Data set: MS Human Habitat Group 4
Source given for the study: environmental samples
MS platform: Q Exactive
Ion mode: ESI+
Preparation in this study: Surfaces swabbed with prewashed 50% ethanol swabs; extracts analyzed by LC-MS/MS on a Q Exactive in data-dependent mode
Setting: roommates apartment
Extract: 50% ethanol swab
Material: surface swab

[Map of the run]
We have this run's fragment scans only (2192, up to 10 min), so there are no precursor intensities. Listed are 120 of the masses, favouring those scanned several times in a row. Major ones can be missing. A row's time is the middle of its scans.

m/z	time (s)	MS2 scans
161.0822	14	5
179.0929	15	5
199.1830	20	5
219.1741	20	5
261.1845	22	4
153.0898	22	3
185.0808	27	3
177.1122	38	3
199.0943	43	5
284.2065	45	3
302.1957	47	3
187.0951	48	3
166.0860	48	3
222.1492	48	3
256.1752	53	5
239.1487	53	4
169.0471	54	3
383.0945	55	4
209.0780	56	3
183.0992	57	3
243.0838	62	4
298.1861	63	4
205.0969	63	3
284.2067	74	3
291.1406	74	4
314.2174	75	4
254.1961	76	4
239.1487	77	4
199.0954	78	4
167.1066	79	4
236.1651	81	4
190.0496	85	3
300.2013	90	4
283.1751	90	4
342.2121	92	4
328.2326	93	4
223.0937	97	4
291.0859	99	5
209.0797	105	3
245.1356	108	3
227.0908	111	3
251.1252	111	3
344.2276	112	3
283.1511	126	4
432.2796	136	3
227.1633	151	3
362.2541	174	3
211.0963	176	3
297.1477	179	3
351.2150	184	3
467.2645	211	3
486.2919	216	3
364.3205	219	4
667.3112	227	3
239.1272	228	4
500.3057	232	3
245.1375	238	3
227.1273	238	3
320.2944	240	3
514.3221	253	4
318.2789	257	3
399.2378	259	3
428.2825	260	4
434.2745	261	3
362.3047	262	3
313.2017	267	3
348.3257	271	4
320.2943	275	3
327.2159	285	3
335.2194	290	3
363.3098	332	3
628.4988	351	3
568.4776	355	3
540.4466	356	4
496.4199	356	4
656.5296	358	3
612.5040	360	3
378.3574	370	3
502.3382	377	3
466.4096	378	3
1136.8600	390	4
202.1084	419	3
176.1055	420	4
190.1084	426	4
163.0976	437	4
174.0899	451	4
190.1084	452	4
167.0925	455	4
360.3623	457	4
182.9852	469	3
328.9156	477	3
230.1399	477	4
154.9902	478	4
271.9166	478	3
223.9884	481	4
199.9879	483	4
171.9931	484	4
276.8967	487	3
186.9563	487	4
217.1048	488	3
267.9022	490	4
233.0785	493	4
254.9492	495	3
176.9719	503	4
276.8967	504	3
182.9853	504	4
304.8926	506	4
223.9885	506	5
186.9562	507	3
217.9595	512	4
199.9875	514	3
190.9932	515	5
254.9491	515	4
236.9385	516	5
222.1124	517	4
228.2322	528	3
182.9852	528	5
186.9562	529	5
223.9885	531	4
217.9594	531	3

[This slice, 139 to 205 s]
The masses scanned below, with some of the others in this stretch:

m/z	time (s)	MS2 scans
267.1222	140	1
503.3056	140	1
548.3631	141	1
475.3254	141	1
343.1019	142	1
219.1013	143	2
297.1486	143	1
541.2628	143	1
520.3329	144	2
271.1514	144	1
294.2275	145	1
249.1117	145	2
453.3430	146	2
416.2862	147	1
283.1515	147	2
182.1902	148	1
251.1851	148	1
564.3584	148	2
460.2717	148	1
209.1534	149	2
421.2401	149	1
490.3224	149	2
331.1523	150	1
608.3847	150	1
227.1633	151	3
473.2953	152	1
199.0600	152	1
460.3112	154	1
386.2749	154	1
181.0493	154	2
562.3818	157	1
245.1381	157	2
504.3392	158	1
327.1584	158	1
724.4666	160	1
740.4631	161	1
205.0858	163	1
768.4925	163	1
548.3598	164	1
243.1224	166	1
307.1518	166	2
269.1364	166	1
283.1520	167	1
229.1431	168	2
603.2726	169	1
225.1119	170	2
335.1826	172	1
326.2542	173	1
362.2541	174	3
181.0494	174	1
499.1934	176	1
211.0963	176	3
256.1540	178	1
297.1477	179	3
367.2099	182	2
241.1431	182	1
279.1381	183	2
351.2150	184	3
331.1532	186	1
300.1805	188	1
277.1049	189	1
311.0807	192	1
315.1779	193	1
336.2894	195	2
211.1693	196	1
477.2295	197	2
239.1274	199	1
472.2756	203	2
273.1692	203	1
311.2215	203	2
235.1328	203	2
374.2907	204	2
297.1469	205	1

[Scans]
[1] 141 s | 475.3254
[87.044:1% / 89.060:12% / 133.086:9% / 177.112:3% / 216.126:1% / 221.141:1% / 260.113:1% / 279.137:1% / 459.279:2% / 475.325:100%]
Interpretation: [M+Na]+ of C24H44N4O4; best candidate, uncertain: O=C1CCCCCNC(=O)CCCCCNC(=O)CCCCCNC(=O)CCCCCN1. Another ion of the same compound would help confirm this. Confidence 0.60.
Assigned peaks: m/z 87.044 C4H7O2+; m/z 475.325 precursor

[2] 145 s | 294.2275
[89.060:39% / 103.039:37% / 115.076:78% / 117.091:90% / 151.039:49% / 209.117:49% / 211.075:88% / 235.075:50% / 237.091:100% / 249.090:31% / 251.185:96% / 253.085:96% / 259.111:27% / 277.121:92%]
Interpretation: Fragments with one fitting formula: 117.091 C6H13O2+, 89.060 C4H9O2+. Commonly read as 89.060 (polyethylene glycol unit), though other structures fit.

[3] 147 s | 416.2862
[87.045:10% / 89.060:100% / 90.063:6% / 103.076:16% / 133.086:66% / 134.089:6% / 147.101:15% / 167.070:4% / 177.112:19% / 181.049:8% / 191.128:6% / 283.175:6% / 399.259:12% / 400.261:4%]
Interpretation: C18H42NO9+; most likely C18H38O9 as [M+NH4]+. No structure assigned. Confidence 0.98. Class: Organooxygen compounds.
Assigned peaks: m/z 87.045 C4H7O2+; m/z 89.060 C4H9O2+; m/z 103.076 C5H11O2+; m/z 147.101 C7H15O3+; m/z 167.070 C9H11O3+; m/z 177.112 C8H17O4+; m/z 181.049 C9H9O4+; m/z 191.128 C9H19O4+; m/z 283.175 C12H27O7+; m/z 399.259 C18H39O9+
Possible structures for C18H38O9 [M+NH4]+ (probability): CC(O)COC(C)COCCOCCOCCOCCOCCOCCO (in silico) 13%; COCCOCCOCCOCCOCCOCCOCCOCCCO 5%; COCCOCCOCCOCCOCCOCCOCCOCCOC 5%; CC(CO)OCC(C)OCCOCCOCCOCCOCCOCCO (in silico) 3%; none of these 74%

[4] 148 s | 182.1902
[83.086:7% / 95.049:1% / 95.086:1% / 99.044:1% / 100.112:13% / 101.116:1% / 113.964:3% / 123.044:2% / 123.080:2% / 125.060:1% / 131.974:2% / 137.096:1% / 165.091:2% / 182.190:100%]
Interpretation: The ion is C12H24N+. Confidence 1.00. Class: Organonitrogen compounds.
Assigned peaks: m/z 83.086 C6H11+; m/z 95.086 C7H11+; m/z 100.112 C6H14N+; m/z 182.190 precursor

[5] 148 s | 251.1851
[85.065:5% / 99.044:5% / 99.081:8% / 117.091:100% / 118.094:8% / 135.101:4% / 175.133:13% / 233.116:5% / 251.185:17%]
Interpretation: C12H27O5+; most likely C12H26O5 as [M+H]+. No structure assigned. Confidence 0.99. Class: Organooxygen compounds.
Assigned peaks: m/z 85.065 C5H9O+; m/z 99.044 C5H7O2+; m/z 99.081 C6H11O+; m/z 117.091 C6H13O2+; m/z 135.101 C6H15O3+; m/z 175.133 C9H19O3+; m/z 251.185 precursor

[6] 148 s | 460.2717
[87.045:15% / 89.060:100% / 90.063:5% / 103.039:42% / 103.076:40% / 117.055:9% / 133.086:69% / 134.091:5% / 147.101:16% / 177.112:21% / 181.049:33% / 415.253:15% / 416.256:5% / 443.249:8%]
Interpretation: Ranked ion formulas (unconfirmed): C23H42NO6S+, score 0.63. If C23H42NO6S+: assigned ions: 415.253 C22H39O5S+, 181.049 C9H9O4+, 147.101 C7H15O3+, 117.055 C5H9O3+, 103.076 C5H11O2+, 103.039 C4H7O3+, 87.045 C4H7O2+.

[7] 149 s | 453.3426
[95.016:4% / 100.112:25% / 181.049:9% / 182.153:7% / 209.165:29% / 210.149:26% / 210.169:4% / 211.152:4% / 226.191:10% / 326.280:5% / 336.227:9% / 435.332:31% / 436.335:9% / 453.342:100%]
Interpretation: Appears at about the same time as scan 1, and the two masses fit one molecule, C24H44N4O4, as [M+Na]+ there and [M+H]+ here. The ion is then C24H45N4O4+.
Assigned peaks: m/z 100.112 C6H14N+; m/z 181.049 C9H9O4+; m/z 182.153 C11H20NO+; m/z 209.165 C12H21N2O+; m/z 210.149 C12H20NO2+; m/z 226.191 C12H24N3O+; m/z 326.280 C18H36N3O2+; m/z 435.332 C24H43N4O3+; m/z 453.342 precursor

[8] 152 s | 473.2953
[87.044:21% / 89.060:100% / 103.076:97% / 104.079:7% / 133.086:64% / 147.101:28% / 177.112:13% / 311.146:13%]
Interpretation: The ion is C21H45O11+. Confidence 1.00. Class: Organooxygen compounds.
Assigned peaks: m/z 87.044 C4H7O2+; m/z 89.060 C4H9O2+; m/z 103.076 C5H11O2+; m/z 147.101 C7H15O3+; m/z 177.112 C8H17O4+

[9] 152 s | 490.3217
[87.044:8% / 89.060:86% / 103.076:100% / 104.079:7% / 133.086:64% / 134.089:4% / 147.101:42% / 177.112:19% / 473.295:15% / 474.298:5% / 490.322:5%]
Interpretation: [M+NH4]+ of C21H44O11, probably COCCOCCOCCOCCOCCOCCOCCOCCOCCOCCO. Confidence 0.75. Class: Organooxygen compounds.
Assigned peaks: m/z 87.044 C4H7O2+; m/z 89.060 C4H9O2+; m/z 103.076 C5H11O2+ (piece *CCOCCOC); m/z 147.101 C7H15O3+ (piece *CCOCCOCCOC); m/z 177.112 C8H17O4+; m/z 473.295 C21H45O11+; m/z 490.322 precursor
Possible structures for C21H44O11 [M+NH4]+ (probability): COCCOCCOCCOCCOCCOCCOCCOCCOCCOCCO 75%; none of these 25%

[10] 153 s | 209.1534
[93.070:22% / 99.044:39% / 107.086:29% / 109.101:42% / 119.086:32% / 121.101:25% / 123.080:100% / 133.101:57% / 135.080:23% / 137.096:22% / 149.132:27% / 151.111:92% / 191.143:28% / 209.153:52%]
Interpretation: The ion is C13H21O2+. Confidence 1.00.
Assigned peaks: m/z 93.070 C7H9+; m/z 99.044 C5H7O2+; m/z 107.086 C8H11+; m/z 109.101 C8H13+; m/z 119.086 C9H11+; m/z 121.101 C9H13+; m/z 123.080 C8H11O+; m/z 135.080 C9H11O+; m/z 137.096 C9H13O+; m/z 149.132 C11H17+; m/z 151.111 C10H15O+; m/z 191.143 C13H19O+; m/z 209.153 precursor

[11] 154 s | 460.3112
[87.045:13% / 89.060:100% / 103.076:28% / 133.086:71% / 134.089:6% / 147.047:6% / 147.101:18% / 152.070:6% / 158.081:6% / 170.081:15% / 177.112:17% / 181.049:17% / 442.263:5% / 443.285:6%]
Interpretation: C20H46NO10+; most likely C20H42O10 as [M+NH4]+. No structure assigned. Confidence 0.96. Class: Organooxygen compounds.
Assigned peaks: m/z 87.045 C4H7O2+; m/z 89.060 C4H9O2+; m/z 103.076 C5H11O2+; m/z 147.101 C7H15O3+; m/z 152.070 C8H10NO2+; m/z 158.081 C7H12NO3+; m/z 170.081 C8H12NO3+; m/z 177.112 C8H17O4+; m/z 181.049 C9H9O4+; m/z 443.285 C20H43O10+
Possible structures for C20H42O10 [M+NH4]+ (probability): CC(O)COC(C)COCCOCCOCCOCCOCCOCCOCCO (in silico) 9%; CC(CO)OCC(C)OCCOCCOCCOCCOCCOCCOCCO (in silico) 6%; none of these 85%

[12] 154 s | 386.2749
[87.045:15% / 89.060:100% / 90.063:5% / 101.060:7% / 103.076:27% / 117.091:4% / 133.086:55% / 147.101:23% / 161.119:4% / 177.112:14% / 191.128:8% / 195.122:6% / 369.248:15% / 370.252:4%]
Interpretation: C17H40NO8+; most likely C17H36O8 as [M+NH4]+. No structure assigned. Confidence 0.94. Class: Organooxygen compounds.
Assigned peaks: m/z 87.045 C4H7O2+; m/z 89.060 C4H9O2+; m/z 101.060 C5H9O2+; m/z 103.076 C5H11O2+; m/z 117.091 C6H13O2+; m/z 147.101 C7H15O3+; m/z 177.112 C8H17O4+; m/z 191.128 C9H19O4+; m/z 195.122 C8H19O5+; m/z 369.248 C17H37O8+

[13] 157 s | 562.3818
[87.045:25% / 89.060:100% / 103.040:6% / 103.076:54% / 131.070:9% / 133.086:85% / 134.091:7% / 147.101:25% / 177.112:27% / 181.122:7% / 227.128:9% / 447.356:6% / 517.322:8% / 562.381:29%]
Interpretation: Tentative composition C25H56NO12+. Confidence 0.62.
Assigned peaks: m/z 87.045 C4H7O2+; m/z 89.060 C4H9O2+; m/z 103.076 C5H11O2+; m/z 131.070 C6H11O3+; m/z 147.101 C7H15O3+; m/z 177.112 C8H17O4+; m/z 181.122 C11H17O2+; m/z 227.128 C12H19O4+; m/z 517.322 C23H49O12+; m/z 562.381 precursor

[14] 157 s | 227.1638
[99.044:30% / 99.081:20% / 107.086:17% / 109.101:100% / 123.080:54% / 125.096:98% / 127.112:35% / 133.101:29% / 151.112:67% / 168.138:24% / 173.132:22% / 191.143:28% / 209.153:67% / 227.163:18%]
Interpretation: The ion is C13H23O3+. Confidence 1.00.
Assigned peaks: m/z 99.044 C5H7O2+; m/z 99.081 C6H11O+; m/z 107.086 C8H11+; m/z 109.101 C8H13+; m/z 123.080 C8H11O+; m/z 125.096 C8H13O+; m/z 127.112 C8H15O+; m/z 151.112 C10H15O+; m/z 173.132 C13H17+; m/z 191.143 C13H19O+; m/z 209.153 C13H21O2+; m/z 227.163 precursor

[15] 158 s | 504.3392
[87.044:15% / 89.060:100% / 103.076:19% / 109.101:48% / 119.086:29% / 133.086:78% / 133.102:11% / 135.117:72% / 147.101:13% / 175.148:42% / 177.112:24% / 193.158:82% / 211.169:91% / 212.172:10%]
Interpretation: Fragments with one fitting formula: 135.117 C10H15+, 119.086 C9H11+, 109.101 C8H13+, 103.076 C5H11O2+, 89.060 C4H9O2+, 87.044 C4H7O2+. Commonly read as 89.060 (polyethylene glycol unit), though other structures fit.

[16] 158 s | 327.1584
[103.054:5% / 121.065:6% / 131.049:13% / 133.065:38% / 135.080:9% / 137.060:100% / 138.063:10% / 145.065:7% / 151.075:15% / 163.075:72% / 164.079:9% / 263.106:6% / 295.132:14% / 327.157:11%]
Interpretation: The ion is C20H23O4+. Confidence 1.00.
Assigned peaks: m/z 103.054 C8H7+; m/z 121.065 C8H9O+; m/z 131.049 C9H7O+; m/z 133.065 C9H9O+; m/z 135.080 C9H11O+; m/z 137.060 C8H9O2+; m/z 145.065 C10H9O+; m/z 151.075 C9H11O2+; m/z 163.075 C10H11O2+; m/z 263.106 C18H15O2+; m/z 295.132 C19H19O3+; m/z 327.157 precursor

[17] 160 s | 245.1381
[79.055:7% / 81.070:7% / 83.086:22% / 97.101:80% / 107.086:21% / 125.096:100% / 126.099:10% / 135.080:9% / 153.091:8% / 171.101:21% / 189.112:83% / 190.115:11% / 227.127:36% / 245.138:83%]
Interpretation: The ion is C12H21O5+. Confidence 0.99.
Assigned peaks: m/z 79.055 C6H7+; m/z 81.070 C6H9+; m/z 83.086 C6H11+; m/z 97.101 C7H13+; m/z 107.086 C8H11+; m/z 125.096 C8H13O+; m/z 135.080 C9H11O+; m/z 153.091 C9H13O2+; m/z 171.101 C9H15O3+; m/z 189.112 C9H17O4+; m/z 227.127 C12H19O4+; m/z 245.138 precursor

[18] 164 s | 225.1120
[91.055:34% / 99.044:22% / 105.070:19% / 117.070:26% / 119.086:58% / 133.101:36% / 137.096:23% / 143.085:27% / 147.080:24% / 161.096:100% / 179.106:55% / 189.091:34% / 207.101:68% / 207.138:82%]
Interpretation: The ion is C12H17O4+. Another ion of the same compound would help confirm this. Confidence 0.98.
Assigned peaks: m/z 91.055 C7H7+; m/z 99.044 C5H7O2+; m/z 105.070 C8H9+; m/z 117.070 C9H9+; m/z 119.086 C9H11+; m/z 137.096 C9H13O+; m/z 143.085 C11H11+; m/z 147.080 C10H11O+; m/z 161.096 C11H13O+; m/z 179.106 C11H15O2+; m/z 189.091 C12H13O2+; m/z 207.101 C12H15O3+

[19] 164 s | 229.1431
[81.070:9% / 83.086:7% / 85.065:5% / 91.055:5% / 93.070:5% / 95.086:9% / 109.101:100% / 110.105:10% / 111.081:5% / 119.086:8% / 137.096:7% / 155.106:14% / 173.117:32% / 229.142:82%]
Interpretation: C12H21O4+; most likely C12H20O4 as [M+H]+. No structure assigned. Confidence 0.93.
Assigned peaks: m/z 81.070 C6H9+; m/z 83.086 C6H11+; m/z 85.065 C5H9O+; m/z 91.055 C7H7+; m/z 93.070 C7H9+; m/z 95.086 C7H11+; m/z 109.101 C8H13+; m/z 111.081 C7H11O+; m/z 119.086 C9H11+; m/z 137.096 C9H13O+; m/z 155.106 C9H15O2+; m/z 173.117 C9H17O3+; m/z 229.142 precursor

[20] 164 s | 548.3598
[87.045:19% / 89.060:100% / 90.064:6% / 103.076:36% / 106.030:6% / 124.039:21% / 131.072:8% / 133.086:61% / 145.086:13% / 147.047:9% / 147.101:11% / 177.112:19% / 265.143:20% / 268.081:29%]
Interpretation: Fragments with one fitting formula: 145.086 C7H13O3+, 124.039 C6H6NO2+, 103.076 C5H11O2+, 89.060 C4H9O2+, 87.045 C4H7O2+. Commonly read as 89.060 (polyethylene glycol unit), though other structures fit.

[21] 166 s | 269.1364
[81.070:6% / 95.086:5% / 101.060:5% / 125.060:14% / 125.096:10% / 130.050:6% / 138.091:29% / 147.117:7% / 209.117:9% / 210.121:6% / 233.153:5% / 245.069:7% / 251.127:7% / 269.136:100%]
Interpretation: Losses from the precursor: H2O to 251.127, C2H4O2 to 209.117. Fragments with one fitting formula: 147.117 C11H15+, 125.096 C8H13O+, 125.060 C7H9O2+, 101.060 C5H9O2+, 95.086 C7H11+, 81.070 C6H9+.

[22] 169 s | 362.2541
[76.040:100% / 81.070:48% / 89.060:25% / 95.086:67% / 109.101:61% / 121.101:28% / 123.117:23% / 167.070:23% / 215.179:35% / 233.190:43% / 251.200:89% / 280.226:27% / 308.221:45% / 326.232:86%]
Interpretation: C18H36NO6+; most likely C18H35NO6 as [M+H]+. No structure assigned. Confidence 0.97.
Assigned peaks: m/z 76.040 C2H6NO2+; m/z 81.070 C6H9+; m/z 89.060 C4H9O2+; m/z 95.086 C7H11+; m/z 109.101 C8H13+; m/z 121.101 C9H13+; m/z 123.117 C9H15+; m/z 167.070 C9H11O3+; m/z 215.179 C16H23+; m/z 233.190 C16H25O+; m/z 251.200 C16H27O2+; m/z 280.226 C17H30NO2+; m/z 308.221 C18H30NO3+; m/z 326.232 C18H32NO4+
Possible structures for C18H35NO6 [M+H]+ (probability): O=C(O)CNC(=O)CCCCCCCC(O)C(O)CCCCCCO (in silico) 16%; none of these 84%

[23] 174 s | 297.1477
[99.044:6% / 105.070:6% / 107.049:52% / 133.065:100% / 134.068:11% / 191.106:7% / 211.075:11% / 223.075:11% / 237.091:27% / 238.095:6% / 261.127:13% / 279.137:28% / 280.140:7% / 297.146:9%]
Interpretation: The ion is C19H21O3+. Confidence 1.00.
Assigned peaks: m/z 99.044 C5H7O2+; m/z 105.070 C8H9+; m/z 107.049 C7H7O+; m/z 133.065 C9H9O+; m/z 191.106 C12H15O2+; m/z 211.075 C14H11O2+; m/z 223.075 C15H11O2+; m/z 237.091 C16H13O2+; m/z 261.127 C19H17O+; m/z 279.137 C19H19O2+; m/z 297.146 precursor

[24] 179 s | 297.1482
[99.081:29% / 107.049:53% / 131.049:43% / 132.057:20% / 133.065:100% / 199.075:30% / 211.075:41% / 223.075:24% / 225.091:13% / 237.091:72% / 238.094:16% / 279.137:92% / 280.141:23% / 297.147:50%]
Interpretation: The ion is C19H21O3+. Confidence 1.00.
Assigned peaks: m/z 99.081 C6H11O+; m/z 107.049 C7H7O+; m/z 131.049 C9H7O+; m/z 132.057 C9H8O+•; m/z 133.065 C9H9O+; m/z 199.075 C13H11O2+; m/z 211.075 C14H11O2+; m/z 223.075 C15H11O2+; m/z 225.091 C15H13O2+; m/z 237.091 C16H13O2+; m/z 279.137 C19H19O2+; m/z 297.147 precursor

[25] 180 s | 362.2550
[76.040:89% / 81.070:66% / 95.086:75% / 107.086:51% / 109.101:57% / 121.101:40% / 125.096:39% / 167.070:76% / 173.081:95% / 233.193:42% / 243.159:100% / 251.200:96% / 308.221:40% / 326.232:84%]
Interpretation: C18H36NO6+; most likely C18H35NO6 as [M+H]+. No structure assigned. Confidence 0.96.
Assigned peaks: m/z 76.040 C2H6NO2+; m/z 81.070 C6H9+; m/z 95.086 C7H11+; m/z 107.086 C8H11+; m/z 109.101 C8H13+; m/z 121.101 C9H13+; m/z 125.096 C8H13O+; m/z 167.070 C9H11O3+; m/z 173.081 C8H13O4+; m/z 243.159 C13H23O4+; m/z 251.200 C16H27O2+; m/z 308.221 C18H30NO3+; m/z 326.232 C18H32NO4+
Possible structures for C18H35NO6 [M+H]+ (probability): O=C(O)CNC(=O)CCCCCCCC(O)C(O)CCCCCCO (in silico) 18%; none of these 82%

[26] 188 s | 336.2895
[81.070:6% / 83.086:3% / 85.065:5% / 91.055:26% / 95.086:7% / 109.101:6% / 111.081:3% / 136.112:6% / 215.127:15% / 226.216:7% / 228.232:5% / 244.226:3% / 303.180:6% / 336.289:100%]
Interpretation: Fragments with one fitting formula: 136.112 C9H14N+, 111.081 C7H11O+, 109.101 C8H13+, 95.086 C7H11+, 91.055 C7H7+, 85.065 C5H9O+, 83.086 C6H11+, 81.070 C6H9+. Commonly read as 91.055 (benzyl or tropylium), though other structures fit.

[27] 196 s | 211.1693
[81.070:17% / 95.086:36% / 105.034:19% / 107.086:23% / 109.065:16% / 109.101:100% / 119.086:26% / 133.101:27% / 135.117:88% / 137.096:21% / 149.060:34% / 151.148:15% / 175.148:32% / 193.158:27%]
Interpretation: The ion is C13H23O2+. Confidence 1.00.
Assigned peaks: m/z 81.070 C6H9+; m/z 95.086 C7H11+; m/z 107.086 C8H11+; m/z 109.065 C7H9O+; m/z 109.101 C8H13+; m/z 135.117 C10H15+; m/z 137.096 C9H13O+; m/z 151.148 C11H19+; m/z 175.148 C13H19+; m/z 193.158 C13H21O+

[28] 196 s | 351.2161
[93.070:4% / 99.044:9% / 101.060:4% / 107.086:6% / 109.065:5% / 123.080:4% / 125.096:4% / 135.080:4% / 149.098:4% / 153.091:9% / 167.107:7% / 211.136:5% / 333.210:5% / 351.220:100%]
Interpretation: Ranked ion formulas (unconfirmed): C20H31O5+, score 0.57. If C20H31O5+: assigned product ions: 167.107 C10H15O2+, 153.091 C9H13O2+, 135.080 C9H11O+, 125.096 C8H13O+, 123.080 C8H11O+, 109.065 C7H9O+, 107.086 C8H11+, 101.060 C5H9O2+, 99.044 C5H7O2+, 93.070 C7H9+.

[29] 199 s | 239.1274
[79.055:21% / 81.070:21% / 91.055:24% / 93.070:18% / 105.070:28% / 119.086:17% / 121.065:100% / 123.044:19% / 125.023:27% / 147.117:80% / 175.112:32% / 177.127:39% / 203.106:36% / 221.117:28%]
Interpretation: C13H19O4+; most likely C13H18O4 as [M+H]+. No structure assigned. Confidence 0.84.
Assigned peaks: m/z 79.055 C6H7+; m/z 81.070 C6H9+; m/z 91.055 C7H7+; m/z 93.070 C7H9+; m/z 105.070 C8H9+; m/z 119.086 C9H11+; m/z 121.065 C8H9O+; m/z 123.044 C7H7O2+; m/z 125.023 C6H5O3+; m/z 147.117 C11H15+; m/z 175.112 C12H15O+; m/z 177.127 C12H17O+; m/z 203.106 C13H15O2+; m/z 221.117 C13H17O3+

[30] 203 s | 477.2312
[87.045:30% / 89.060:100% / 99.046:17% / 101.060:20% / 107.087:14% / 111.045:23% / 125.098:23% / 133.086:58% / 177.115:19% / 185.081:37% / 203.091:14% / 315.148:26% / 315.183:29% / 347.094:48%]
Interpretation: Fragments with one fitting formula: 101.060 C5H9O2+, 89.060 C4H9O2+, 87.045 C4H7O2+. Commonly read as 89.060 (polyethylene glycol unit), though other structures fit.

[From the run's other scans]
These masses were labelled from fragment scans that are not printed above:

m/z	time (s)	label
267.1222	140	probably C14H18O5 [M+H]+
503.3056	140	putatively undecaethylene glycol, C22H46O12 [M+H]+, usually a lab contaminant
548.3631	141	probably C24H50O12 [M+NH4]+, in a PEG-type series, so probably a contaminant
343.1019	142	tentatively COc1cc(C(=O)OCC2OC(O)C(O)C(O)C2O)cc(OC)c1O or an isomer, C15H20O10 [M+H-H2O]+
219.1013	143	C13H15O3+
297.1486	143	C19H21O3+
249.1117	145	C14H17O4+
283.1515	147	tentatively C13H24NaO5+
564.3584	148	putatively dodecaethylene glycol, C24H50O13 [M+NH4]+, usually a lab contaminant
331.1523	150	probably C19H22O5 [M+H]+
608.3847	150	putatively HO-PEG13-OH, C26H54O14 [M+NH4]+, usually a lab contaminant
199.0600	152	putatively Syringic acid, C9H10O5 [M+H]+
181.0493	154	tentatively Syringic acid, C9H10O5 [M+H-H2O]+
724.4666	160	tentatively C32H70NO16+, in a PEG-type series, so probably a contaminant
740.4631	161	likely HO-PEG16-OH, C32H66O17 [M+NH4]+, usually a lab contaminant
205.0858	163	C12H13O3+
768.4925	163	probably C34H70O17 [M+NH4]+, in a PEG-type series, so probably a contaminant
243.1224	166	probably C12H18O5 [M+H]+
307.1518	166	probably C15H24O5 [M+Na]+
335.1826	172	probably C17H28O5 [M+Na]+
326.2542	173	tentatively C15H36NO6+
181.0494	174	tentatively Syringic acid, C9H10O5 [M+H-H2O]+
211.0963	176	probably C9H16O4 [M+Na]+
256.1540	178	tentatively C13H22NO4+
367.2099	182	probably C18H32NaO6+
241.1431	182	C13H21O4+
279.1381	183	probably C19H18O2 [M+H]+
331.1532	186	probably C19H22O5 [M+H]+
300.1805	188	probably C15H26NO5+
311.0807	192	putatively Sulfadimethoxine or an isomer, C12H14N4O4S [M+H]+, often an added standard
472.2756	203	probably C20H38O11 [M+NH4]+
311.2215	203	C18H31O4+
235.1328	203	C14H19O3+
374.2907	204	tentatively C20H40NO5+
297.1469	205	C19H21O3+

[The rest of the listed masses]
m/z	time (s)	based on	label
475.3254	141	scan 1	tentatively O=C1CCCCCNC(=O)CCCCCNC(=O)CCCCCNC(=O)CCCCCN1, C24H44N4O4 [M+Na]+, usually a lab contaminant
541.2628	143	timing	probably [M+K]+ of the molecule that gives 503.3056 (putatively undecaethylene glycol), usually a lab contaminant
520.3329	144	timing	probably [M+NH4]+ of the molecule that gives 503.3056 (putatively undecaethylene glycol), usually a lab contaminant
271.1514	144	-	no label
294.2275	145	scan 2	no label
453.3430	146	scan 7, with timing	probably [M+H]+ of the molecule that gives 475.3254 (tentatively O=C1CCCCCNC(=O)CCCCCNC(=O)CCCCCNC(=O)CCCCCN1), usually a lab contaminant
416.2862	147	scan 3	probably C18H38O9 [M+NH4]+
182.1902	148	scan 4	C12H24N+
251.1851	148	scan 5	probably C12H26O5 [M+H]+
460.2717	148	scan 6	no label
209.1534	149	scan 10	C13H21O2+
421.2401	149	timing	probably [M+Na]+ of the molecule that gives 416.2862 (C18H38O9)
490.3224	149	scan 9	likely COCCOCCOCCOCCOCCOCCOCCOCCOCCOCCO, C21H44O11 [M+NH4]+, usually a lab contaminant
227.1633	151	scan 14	C13H23O3+
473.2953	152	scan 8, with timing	probably [M+H]+ of the molecule that gives 490.3224 (likely COCCOCCOCCOCCOCCOCCOCCOCCOCCOCCO), usually a lab contaminant
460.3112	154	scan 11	probably C20H42O10 [M+NH4]+
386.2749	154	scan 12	probably C17H36O8 [M+NH4]+, in a PEG-type series, so probably a contaminant
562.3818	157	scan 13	tentatively C25H56NO12+, in a PEG-type series, so probably a contaminant
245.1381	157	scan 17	C12H21O5+
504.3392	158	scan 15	no label
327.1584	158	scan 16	C20H23O4+
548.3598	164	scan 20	no label
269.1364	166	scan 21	no label
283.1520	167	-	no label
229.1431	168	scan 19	probably C12H20O4 [M+H]+
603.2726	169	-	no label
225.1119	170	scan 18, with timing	probably [M+H-H2O]+ of the molecule that gives 243.1224 (C12H18O5)
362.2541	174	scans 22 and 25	probably C18H35NO6 [M+H]+
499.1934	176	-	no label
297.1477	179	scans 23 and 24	C19H21O3+
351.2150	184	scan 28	no label
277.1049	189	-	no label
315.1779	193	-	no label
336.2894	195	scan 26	no label
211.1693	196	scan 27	C13H23O2+
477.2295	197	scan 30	no label
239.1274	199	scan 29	probably C13H18O4 [M+H]+
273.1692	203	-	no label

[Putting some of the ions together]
- At 140 s, 3 masses probably come from one molecule, putatively undecaethylene glycol (C22H46O12), usually a lab contaminant: 503.3056 [M+H]+, 520.3329 [M+NH4]+ and 541.2628 [M+K]+.
- At 141 s, 2 masses probably come from one molecule, tentatively O=C1CCCCCNC(=O)CCCCCNC(=O)CCCCCNC(=O)CCCCCN1 (C24H44N4O4), usually a lab contaminant: 475.3254 [M+Na]+ and 453.3430 [M+H]+.
- At 147 s, 2 masses probably come from one molecule, C18H38O9: 416.2862 [M+NH4]+ and 421.2401 [M+Na]+.
- At 149 s, 2 masses probably come from one molecule, likely COCCOCCOCCOCCOCCOCCOCCOCCOCCOCCO (C21H44O11), usually a lab contaminant: 490.3224 [M+NH4]+ and 473.2953 [M+H]+.
- At 166 s, 2 masses probably come from one molecule, C12H18O5: 243.1224 [M+H]+ and 225.1119 [M+H-H2O]+.